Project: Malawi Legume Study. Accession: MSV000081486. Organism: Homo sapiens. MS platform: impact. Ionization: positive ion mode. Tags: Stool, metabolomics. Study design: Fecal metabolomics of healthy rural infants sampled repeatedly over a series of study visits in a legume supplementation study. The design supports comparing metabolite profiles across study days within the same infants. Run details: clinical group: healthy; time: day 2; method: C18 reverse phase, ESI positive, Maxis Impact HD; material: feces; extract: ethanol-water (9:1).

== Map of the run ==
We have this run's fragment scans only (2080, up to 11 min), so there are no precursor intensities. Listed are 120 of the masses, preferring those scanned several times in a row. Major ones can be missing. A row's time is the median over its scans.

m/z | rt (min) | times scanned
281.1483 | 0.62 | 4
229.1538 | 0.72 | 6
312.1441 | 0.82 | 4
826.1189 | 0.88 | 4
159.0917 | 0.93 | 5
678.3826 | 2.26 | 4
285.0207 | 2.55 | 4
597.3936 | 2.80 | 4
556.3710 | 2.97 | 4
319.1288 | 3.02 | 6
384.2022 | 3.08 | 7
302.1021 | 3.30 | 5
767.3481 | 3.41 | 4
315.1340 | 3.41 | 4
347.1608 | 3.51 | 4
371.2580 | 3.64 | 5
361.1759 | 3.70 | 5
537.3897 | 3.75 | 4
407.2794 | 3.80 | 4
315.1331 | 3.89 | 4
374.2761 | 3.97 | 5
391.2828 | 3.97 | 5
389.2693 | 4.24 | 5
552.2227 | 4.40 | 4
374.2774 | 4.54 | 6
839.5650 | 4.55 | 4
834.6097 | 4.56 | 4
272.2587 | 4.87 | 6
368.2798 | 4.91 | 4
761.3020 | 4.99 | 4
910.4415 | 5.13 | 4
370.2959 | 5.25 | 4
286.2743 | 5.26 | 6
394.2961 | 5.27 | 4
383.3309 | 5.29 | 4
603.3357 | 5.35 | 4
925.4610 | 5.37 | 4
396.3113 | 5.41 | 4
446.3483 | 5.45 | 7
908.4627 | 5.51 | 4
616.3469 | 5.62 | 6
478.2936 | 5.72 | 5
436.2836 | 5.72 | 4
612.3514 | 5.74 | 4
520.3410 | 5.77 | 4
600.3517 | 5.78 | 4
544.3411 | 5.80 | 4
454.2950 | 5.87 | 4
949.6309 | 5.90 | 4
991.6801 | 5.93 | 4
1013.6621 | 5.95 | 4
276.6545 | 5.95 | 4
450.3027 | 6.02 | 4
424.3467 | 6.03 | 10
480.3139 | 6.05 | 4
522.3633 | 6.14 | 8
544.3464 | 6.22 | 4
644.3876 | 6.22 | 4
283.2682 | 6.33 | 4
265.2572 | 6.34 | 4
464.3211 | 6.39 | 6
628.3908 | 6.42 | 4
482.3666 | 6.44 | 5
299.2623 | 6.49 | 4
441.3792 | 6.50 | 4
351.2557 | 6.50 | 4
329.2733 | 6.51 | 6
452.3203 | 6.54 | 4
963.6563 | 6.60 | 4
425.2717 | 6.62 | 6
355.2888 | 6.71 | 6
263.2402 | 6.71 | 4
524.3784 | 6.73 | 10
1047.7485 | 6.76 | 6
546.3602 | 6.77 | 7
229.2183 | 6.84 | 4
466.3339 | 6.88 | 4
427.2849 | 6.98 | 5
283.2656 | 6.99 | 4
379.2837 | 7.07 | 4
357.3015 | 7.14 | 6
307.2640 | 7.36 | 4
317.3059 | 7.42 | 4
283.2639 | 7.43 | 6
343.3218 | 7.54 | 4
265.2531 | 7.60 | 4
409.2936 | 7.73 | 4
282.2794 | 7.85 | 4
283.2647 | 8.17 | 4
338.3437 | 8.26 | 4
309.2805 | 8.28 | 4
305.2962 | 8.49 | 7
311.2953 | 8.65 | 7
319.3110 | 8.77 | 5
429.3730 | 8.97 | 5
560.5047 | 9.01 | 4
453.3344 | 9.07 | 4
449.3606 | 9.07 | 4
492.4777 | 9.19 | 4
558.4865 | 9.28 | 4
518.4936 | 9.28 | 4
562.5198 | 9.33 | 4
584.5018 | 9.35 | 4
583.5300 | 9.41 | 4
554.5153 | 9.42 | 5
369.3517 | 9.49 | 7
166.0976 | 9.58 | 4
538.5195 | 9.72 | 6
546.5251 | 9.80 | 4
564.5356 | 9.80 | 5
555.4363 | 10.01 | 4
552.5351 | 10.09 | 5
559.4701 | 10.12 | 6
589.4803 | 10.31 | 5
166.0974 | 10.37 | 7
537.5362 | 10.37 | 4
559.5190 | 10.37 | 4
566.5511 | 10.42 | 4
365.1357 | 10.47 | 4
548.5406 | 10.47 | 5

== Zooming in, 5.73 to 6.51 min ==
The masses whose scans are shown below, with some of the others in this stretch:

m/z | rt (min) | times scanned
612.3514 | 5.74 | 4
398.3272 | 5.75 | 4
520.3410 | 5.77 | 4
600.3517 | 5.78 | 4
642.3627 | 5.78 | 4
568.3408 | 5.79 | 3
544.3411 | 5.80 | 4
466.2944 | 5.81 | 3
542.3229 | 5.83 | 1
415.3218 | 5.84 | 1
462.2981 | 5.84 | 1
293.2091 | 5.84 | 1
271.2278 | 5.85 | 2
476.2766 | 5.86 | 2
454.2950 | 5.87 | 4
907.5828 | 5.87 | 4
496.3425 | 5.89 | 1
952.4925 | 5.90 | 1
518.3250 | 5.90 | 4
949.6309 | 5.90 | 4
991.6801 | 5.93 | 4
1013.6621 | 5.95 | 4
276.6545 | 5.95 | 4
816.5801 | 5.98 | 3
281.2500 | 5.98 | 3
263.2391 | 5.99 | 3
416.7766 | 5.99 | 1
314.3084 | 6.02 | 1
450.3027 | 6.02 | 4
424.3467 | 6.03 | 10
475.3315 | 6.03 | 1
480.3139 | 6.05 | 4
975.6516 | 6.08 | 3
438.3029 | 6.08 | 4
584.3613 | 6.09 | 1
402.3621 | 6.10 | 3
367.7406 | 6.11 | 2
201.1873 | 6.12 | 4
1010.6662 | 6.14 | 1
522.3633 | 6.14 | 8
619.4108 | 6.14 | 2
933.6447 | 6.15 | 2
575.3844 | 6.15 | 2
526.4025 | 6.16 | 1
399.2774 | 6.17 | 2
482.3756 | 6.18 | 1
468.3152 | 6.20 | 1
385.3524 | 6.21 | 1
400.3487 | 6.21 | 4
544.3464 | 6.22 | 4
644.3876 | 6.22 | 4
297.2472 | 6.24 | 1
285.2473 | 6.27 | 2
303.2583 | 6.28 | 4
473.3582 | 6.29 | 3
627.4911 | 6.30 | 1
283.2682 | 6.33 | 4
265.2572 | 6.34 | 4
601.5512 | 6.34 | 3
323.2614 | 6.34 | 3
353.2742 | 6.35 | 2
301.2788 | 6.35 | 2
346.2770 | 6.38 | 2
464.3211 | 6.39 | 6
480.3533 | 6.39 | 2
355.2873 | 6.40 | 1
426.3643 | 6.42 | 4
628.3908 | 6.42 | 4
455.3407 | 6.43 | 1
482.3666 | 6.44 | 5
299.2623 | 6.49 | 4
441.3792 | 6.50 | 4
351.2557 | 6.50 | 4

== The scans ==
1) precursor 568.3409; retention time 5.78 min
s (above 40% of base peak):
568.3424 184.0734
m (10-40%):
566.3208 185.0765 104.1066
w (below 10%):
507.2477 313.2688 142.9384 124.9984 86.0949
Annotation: Ion formula C30H51NO7P+; adduct and structure open. Confidence 0.99. Likely class: Glycerophospholipids.
Peak formulas, by exact mass: 86.0949 C5H12N+; 104.1066 C5H14NO+; 124.9984 C2H6O4P+; 184.0734 C5H15NO4P+; 568.3424 precursor

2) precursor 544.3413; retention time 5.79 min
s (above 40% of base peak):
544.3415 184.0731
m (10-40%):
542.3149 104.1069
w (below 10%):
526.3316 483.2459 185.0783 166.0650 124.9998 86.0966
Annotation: [M+H]+ of LPC 20:4, C28H50NO7P (rule-based lipid annotation).
Peak formulas, by exact mass: 86.0966 C5H12N+; 104.1069 C5H14NO+; 124.9998 C2H6O4P+; 184.0731 C5H15NO4P+; 526.3316 C28H49NO6P+ loss of H2O; 544.3415 precursor

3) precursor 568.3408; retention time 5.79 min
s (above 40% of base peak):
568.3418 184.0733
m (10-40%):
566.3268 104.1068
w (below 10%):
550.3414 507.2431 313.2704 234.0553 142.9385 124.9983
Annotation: Level 3: LPC 22:6 | C30H50NO7P | [M+H]+.
Peak formulas, by exact mass: 104.1068 C5H14NO+; 124.9983 C2H6O4P+; 184.0733 C5H15NO4P+; 234.0553 C15H8NO2+; 313.2704 C19H37O3+; 568.3418 precursor

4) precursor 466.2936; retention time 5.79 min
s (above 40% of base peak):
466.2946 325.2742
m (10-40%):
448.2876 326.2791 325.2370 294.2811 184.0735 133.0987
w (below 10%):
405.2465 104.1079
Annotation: Ion formula C22H45NO7P+; adduct and structure open. Confidence 0.99. Likely class: Glycerophospholipids.
Peak formulas, by exact mass: 104.1079 C5H14NO+; 184.0735 C5H15NO4P+; 294.2811 C19H36NO+ loss of C3H9O6P; 325.2370 C19H33O4+; 325.2742 C20H37O3+ loss of C2H8NO4P; 466.2946 precursor

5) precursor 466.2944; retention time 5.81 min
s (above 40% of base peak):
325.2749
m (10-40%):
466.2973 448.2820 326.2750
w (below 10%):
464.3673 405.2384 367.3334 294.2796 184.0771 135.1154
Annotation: Ion formula C22H45NO7P+; adduct and structure open. Confidence 0.99. Likely class: Glycerophospholipids.
Peak formulas, by exact mass: 135.1154 C10H15+; 184.0771 C12H10NO+; 294.2796 C19H36NO+ loss of C3H9O6P; 325.2749 C20H37O3+ loss of C2H8NO4P; 405.2384 C20H38O6P+ loss of C2H7NO; 448.2820 C22H43NO6P+ loss of H2O; 466.2973 precursor

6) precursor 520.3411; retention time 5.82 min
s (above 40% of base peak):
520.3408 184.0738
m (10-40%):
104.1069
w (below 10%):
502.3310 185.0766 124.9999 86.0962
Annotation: Fragments are those of a lysophosphatidylcholine. Mass fits LPC 18:2, C26H50NO7P, as [M+H]+. Double-bond position and branching are not determined.
Peak formulas, by exact mass: 104.1069 C5H14NO+; 124.9999 C2H6O4P+; 502.3310 C26H49NO6P+ loss of H2O; 520.3408 precursor

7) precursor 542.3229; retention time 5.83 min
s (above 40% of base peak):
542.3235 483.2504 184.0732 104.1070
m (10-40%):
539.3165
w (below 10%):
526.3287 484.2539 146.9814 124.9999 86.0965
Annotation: Comes out with scan 6, and together they fit one molecule, C26H50NO7P, as [M+H]+ there and [M+Na]+ here. So this ion is probably C26H50NNaO7P+.
Peak formulas, by exact mass: 86.0965 C5H12N+; 104.1070 C5H14NO+; 146.9814 C2H5NaO4P+; 483.2504 C23H41NaO7P+ loss of C3H9N; 542.3235 precursor

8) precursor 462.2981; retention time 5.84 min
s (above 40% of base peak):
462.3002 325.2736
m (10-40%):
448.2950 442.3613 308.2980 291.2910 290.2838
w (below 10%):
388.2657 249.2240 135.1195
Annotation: Ion formula probably C23H45NO6P+. The call may need more than this one scan. Confidence 0.51.
Peak formulas, by exact mass: 249.2240 C17H29O+; 290.2838 C20H36N+ loss of C3H9O6P; 308.2980 C20H38NO+ loss of C3H7O5P; 325.2736 C20H37O3+ loss of C3H8NO3P; 462.3002 precursor

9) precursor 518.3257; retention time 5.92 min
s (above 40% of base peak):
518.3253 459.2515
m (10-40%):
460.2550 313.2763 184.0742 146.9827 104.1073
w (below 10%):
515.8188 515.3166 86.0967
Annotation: [M+Na]+ of C24H50NO7P. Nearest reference: LPC 16:0; the fit is partial. (lysophosphatidylcholine).
Peak formulas, by exact mass: 86.0967 C5H12N+; 104.1073 C5H14NO+; 459.2515 C21H41NaO7P+ loss of C3H9N

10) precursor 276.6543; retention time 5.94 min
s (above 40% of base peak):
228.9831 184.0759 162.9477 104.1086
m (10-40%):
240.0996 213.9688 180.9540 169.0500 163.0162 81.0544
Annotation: Formula: undetermined. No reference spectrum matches.

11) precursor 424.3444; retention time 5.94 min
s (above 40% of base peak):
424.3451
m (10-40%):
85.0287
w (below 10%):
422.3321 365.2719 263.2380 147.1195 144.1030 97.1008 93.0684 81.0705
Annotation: [M+H]+ of CAR 18:2, C25H45NO4 (rule-based lipid annotation).
Peak formulas, by exact mass: 81.0705 C6H9+; 85.0287 C4H5O2+; 93.0684 C7H9+; 97.1008 C7H13+; 144.1030 C7H14NO2+; 263.2380 C18H31O+ loss of C7H15NO3; 365.2719 C22H37O4+ loss of C3H9N; 424.3451 precursor

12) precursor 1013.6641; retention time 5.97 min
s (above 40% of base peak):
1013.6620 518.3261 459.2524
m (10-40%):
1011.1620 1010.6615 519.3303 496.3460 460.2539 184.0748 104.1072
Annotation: Elutes with scan 9, and the two masses fit one molecule, C24H50NO7P, as [M+Na]+ there and [2M+Na]+ here. So this ion is probably C48H100N2NaO14P2+.
Peak formulas, by exact mass: 104.1072 C5H14NO+; 1013.6620 precursor

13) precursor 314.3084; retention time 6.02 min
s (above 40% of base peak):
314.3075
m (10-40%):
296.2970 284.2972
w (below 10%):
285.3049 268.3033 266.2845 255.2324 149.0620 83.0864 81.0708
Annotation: Ion formula C19H40NO2+; adduct and structure open. Confidence 0.91.
Peak formulas, by exact mass: 81.0708 C6H9+; 83.0864 C6H11+; 255.2324 C16H31O2+ loss of C3H9N; 266.2845 C18H36N+ loss of CH4O2; 284.2972 C18H38NO+ loss of CH2O; 296.2970 C19H38NO+ loss of H2O; 314.3075 precursor

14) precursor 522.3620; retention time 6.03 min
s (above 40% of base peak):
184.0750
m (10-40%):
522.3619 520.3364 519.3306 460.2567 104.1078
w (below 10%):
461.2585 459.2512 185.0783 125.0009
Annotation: Ion formula C26H53NO7P+; adduct and structure open. Confidence 1.00. Likely class: Glycerophospholipids.
Peak formulas, by exact mass: 104.1078 C5H14NO+; 125.0009 C2H6O4P+

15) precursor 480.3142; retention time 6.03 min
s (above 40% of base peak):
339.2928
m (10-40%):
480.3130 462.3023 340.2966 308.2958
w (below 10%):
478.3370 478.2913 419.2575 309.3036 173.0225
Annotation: Ion C23H47NO7P+, likely [M+H]+ of C23H46NO7P; structure open. Confidence 0.97. Likely class: Glycerophospholipids.
Peak formulas, by exact mass: 308.2958 C20H38NO+ loss of C3H9O6P; 339.2928 C21H39O3+ loss of C2H8NO4P; 419.2575 C21H40O6P+ loss of C2H7NO; 462.3023 C23H45NO6P+ loss of H2O; 480.3130 precursor

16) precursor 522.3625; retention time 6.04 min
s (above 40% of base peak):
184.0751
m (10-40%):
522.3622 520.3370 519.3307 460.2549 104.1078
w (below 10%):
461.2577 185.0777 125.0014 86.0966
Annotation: Ion formula C26H53NO7P+; adduct and structure open. Confidence 1.00. Likely class: Glycerophospholipids.
Peak formulas, by exact mass: 86.0966 C5H12N+; 104.1078 C5H14NO+; 125.0014 C2H6O4P+

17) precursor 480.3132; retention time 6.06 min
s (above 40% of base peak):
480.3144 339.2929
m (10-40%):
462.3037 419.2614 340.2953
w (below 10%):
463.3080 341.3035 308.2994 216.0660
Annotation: Lipid LPE 18:1 (C23H46NO7P, [M+H]+), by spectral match. Belongs to lysophosphatidylethanolamine.
Peak formulas, by exact mass: 339.2929 C21H39O3+ loss of C2H8NO4P

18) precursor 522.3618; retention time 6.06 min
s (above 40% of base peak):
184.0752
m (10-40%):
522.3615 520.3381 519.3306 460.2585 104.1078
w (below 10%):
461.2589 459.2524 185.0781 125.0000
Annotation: Ion formula C26H53NO7P+; adduct and structure open. Confidence 1.00. Likely class: Glycerophospholipids.
Peak formulas, by exact mass: 104.1078 C5H14NO+; 125.0000 C2H6O4P+; 522.3615 precursor

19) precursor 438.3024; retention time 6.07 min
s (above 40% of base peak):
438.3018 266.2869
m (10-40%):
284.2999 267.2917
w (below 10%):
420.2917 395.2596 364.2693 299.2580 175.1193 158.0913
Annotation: Ion C21H45NO6P+, likely [M+H]+ of C21H44NO6P; structure open. Confidence 0.91. Likely class: Glycerophospholipids.
Peak formulas, by exact mass: 266.2869 C18H36N+ loss of C3H9O6P; 299.2580 C18H35O3+ loss of C3H10NO3P; 395.2596 C19H40O6P+ loss of C2H5N; 420.2917 C21H43NO5P+ loss of H2O; 438.3018 precursor

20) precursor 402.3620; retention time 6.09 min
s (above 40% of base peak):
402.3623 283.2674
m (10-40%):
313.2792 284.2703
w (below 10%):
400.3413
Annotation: Ion formula C23H48NO4+; adduct and structure open.

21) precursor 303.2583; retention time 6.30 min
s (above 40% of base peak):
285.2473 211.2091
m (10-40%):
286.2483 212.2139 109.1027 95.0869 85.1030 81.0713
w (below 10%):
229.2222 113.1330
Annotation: Losses from the precursor: H2O to 285.2473. Small ions: 113.1330 C8H17+, 95.0869 C7H11+, 81.0713 C6H9+. Formula: undetermined. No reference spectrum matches.

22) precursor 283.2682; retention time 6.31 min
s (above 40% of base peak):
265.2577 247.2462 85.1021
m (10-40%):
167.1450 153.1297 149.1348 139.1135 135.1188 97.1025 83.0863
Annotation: Losses from the precursor: H2O to 265.2577, 2 H2O to 247.2462. Small ions: 83.0863 C6H11+. Formula: undetermined. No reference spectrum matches.

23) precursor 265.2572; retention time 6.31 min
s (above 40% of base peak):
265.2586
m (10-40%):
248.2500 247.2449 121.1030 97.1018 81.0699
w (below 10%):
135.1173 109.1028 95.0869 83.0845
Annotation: Losses from the precursor: H2O to 247.2449. Formula: undetermined. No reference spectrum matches.

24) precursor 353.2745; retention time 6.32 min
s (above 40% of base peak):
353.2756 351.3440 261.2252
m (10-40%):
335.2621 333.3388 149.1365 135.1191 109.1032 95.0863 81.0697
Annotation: Losses from the precursor: H2O to 335.2621. Small ions: 95.0863 C7H11+. Formula: undetermined. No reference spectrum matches.

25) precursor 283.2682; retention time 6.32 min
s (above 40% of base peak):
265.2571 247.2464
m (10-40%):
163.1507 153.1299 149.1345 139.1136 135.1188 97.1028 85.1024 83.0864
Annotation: Losses from the precursor: H2O to 265.2571, 2 H2O to 247.2464. Small ions: 83.0864 C6H11+. Formula: undetermined. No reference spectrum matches.

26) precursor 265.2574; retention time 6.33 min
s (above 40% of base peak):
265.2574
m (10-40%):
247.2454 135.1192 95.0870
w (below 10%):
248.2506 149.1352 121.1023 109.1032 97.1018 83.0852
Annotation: Losses from the precursor: H2O to 247.2454. Formula: undetermined. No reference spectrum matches.

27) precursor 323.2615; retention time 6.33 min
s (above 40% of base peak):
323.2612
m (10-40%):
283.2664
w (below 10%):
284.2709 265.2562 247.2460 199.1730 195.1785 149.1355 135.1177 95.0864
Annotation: Ion formula probably C20H35O3+. This scan alone may not settle the call.

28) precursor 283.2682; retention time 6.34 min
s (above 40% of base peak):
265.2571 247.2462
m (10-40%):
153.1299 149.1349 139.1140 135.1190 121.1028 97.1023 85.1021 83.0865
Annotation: Losses from the precursor: H2O to 265.2571, 2 H2O to 247.2462. Small ions: 83.0865 C6H11+. Formula: undetermined. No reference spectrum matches.

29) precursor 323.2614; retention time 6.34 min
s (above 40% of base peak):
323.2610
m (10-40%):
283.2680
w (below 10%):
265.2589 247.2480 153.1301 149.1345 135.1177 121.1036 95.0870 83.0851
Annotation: Ion formula C20H35O3+; adduct and structure open. This scan alone may not settle the call.

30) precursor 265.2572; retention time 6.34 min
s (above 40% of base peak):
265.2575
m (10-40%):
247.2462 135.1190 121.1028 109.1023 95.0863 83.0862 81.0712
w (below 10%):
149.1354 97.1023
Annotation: Losses from the precursor: H2O to 247.2462. Formula: undetermined. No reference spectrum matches.

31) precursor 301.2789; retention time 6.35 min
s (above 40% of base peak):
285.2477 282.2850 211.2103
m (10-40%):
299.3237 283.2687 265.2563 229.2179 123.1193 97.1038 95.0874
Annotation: Losses from the precursor: H2O to 283.2687, 2 H2O to 265.2563. Formula: undetermined. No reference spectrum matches.

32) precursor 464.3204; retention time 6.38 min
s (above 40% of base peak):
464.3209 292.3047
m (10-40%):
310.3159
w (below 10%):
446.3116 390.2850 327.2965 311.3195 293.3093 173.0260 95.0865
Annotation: Losses from the precursor: H2O to 446.3116. Small ions: 95.0865 C7H11+. Formula: undetermined. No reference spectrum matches.

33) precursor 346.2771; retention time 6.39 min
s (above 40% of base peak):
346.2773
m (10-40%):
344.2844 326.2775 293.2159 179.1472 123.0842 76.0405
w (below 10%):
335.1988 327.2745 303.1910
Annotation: Ion formula probably C22H36NO2+. This scan alone may not settle the call.

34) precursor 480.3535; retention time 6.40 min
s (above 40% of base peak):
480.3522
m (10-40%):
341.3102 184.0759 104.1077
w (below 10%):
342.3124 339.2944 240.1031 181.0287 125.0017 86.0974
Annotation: Small ions: 104.1077 C5H14NO+, 86.0974 C5H12N+. Commonly read as 104.1077 (choline), though other structures fit. Formula: undetermined. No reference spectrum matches.

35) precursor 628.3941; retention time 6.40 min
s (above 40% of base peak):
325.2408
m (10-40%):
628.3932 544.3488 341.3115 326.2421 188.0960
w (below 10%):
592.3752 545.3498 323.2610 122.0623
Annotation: Formula: undetermined. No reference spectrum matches.

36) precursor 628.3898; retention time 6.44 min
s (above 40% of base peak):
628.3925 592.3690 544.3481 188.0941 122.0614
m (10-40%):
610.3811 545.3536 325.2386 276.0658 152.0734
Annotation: Formula only (level 4): C33H59NO6P2, [M+H]+.
Peak formulas, by exact mass: 122.0614 C7H8NO+; 592.3690 C33H56NO4P2+ loss of 2 H2O; 610.3811 C33H58NO5P2+ loss of H2O; 628.3925 precursor

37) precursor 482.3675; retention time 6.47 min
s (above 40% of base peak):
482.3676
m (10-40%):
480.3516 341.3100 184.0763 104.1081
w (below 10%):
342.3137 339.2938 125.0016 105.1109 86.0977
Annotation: Small ions: 104.1081 C5H14NO+, 86.0977 C5H12N+. Commonly read as 104.1081 (choline), though other structures fit. Formula: undetermined. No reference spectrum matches.

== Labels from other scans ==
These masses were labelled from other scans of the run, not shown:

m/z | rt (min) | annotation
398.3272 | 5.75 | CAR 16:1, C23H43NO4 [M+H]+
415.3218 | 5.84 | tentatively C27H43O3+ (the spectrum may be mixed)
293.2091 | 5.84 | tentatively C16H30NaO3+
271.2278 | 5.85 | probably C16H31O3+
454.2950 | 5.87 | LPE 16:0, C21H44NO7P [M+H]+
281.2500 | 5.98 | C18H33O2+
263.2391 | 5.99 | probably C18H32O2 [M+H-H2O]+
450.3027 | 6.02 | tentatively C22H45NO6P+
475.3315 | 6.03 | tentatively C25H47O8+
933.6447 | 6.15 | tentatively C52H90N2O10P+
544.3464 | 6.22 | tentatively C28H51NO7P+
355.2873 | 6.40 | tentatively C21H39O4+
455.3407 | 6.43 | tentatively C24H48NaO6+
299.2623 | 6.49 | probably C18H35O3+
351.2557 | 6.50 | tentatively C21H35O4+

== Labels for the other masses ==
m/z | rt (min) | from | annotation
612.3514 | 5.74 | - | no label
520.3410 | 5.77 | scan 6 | LPC 18:2, C26H50NO7P [M+H]+
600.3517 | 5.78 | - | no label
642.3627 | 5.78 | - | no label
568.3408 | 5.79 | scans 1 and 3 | LPC 22:6, C30H50NO7P [M+H]+
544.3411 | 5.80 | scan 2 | LPC 20:4, C28H50NO7P [M+H]+
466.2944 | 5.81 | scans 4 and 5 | C22H45NO7P+
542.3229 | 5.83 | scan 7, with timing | probably [M+Na]+ of the molecule that gives 520.3410 (LPC 18:2)
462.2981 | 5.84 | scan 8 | tentatively C23H45NO6P+
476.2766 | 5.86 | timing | probably [M+Na]+ of the molecule that gives 454.2950 (LPE 16:0)
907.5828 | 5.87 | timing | probably [2M+H]+ of the molecule that gives 454.2950 (LPE 16:0)
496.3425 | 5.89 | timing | probably [M+H]+ of the molecule that gives 518.3250 (tentatively LPC 16:0 or an isomer)
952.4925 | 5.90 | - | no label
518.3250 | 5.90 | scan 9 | tentatively LPC 16:0 or an isomer, C24H50NO7P [M+Na]+
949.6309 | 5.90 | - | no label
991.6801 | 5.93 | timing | probably [2M+H]+ of the molecule that gives 518.3250 (tentatively LPC 16:0 or an isomer)
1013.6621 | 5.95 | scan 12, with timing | probably [2M+Na]+ of the molecule that gives 518.3250 (tentatively LPC 16:0 or an isomer)
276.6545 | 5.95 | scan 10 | no label
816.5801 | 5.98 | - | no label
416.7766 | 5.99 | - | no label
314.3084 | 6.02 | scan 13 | C19H40NO2+
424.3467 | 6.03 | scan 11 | CAR 18:2, C25H45NO4 [M+H]+
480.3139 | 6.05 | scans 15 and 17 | putatively LPE 18:1, C23H46NO7P [M+H]+
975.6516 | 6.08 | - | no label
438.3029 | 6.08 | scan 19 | probably C21H44NO6P [M+H]+
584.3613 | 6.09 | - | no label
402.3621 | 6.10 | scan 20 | probably C23H48NO4+
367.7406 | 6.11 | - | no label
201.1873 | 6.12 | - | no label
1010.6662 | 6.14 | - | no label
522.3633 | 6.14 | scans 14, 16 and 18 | C26H53NO7P+
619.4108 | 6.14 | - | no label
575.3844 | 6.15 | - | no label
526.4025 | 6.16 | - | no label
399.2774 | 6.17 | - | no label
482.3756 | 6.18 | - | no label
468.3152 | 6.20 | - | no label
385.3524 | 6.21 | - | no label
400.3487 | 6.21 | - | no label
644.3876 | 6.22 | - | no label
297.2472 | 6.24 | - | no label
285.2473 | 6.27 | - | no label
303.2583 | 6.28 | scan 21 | no label
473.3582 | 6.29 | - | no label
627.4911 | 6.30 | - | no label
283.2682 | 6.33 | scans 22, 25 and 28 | no label
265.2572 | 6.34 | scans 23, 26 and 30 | no label
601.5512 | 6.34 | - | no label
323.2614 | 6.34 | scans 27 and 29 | tentatively C20H35O3+
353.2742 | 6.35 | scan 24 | no label
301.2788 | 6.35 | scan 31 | no label
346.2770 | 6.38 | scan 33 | tentatively C22H36NO2+
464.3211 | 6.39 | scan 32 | no label
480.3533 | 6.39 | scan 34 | no label
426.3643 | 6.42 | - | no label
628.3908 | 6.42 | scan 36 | probably C33H59NO6P2 [M+H]+
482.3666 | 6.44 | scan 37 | no label
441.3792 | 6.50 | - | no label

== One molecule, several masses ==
- At 5.77 min, 2 masses probably come from one molecule, LPC 18:2 (C26H50NO7P): 520.3410 [M+H]+ and 542.3229 [M+Na]+.
- At 5.87 min, 3 masses probably come from one molecule, LPE 16:0 (C21H44NO7P): 454.2950 [M+H]+, 476.2766 [M+Na]+ and 907.5828 [2M+H]+.
- At 5.90 min, 4 masses probably come from one molecule, tentatively LPC 16:0 or an isomer (C24H50NO7P): 518.3250 [M+Na]+, 496.3425 [M+H]+, 991.6801 [2M+H]+ and 1013.6621 [2M+Na]+.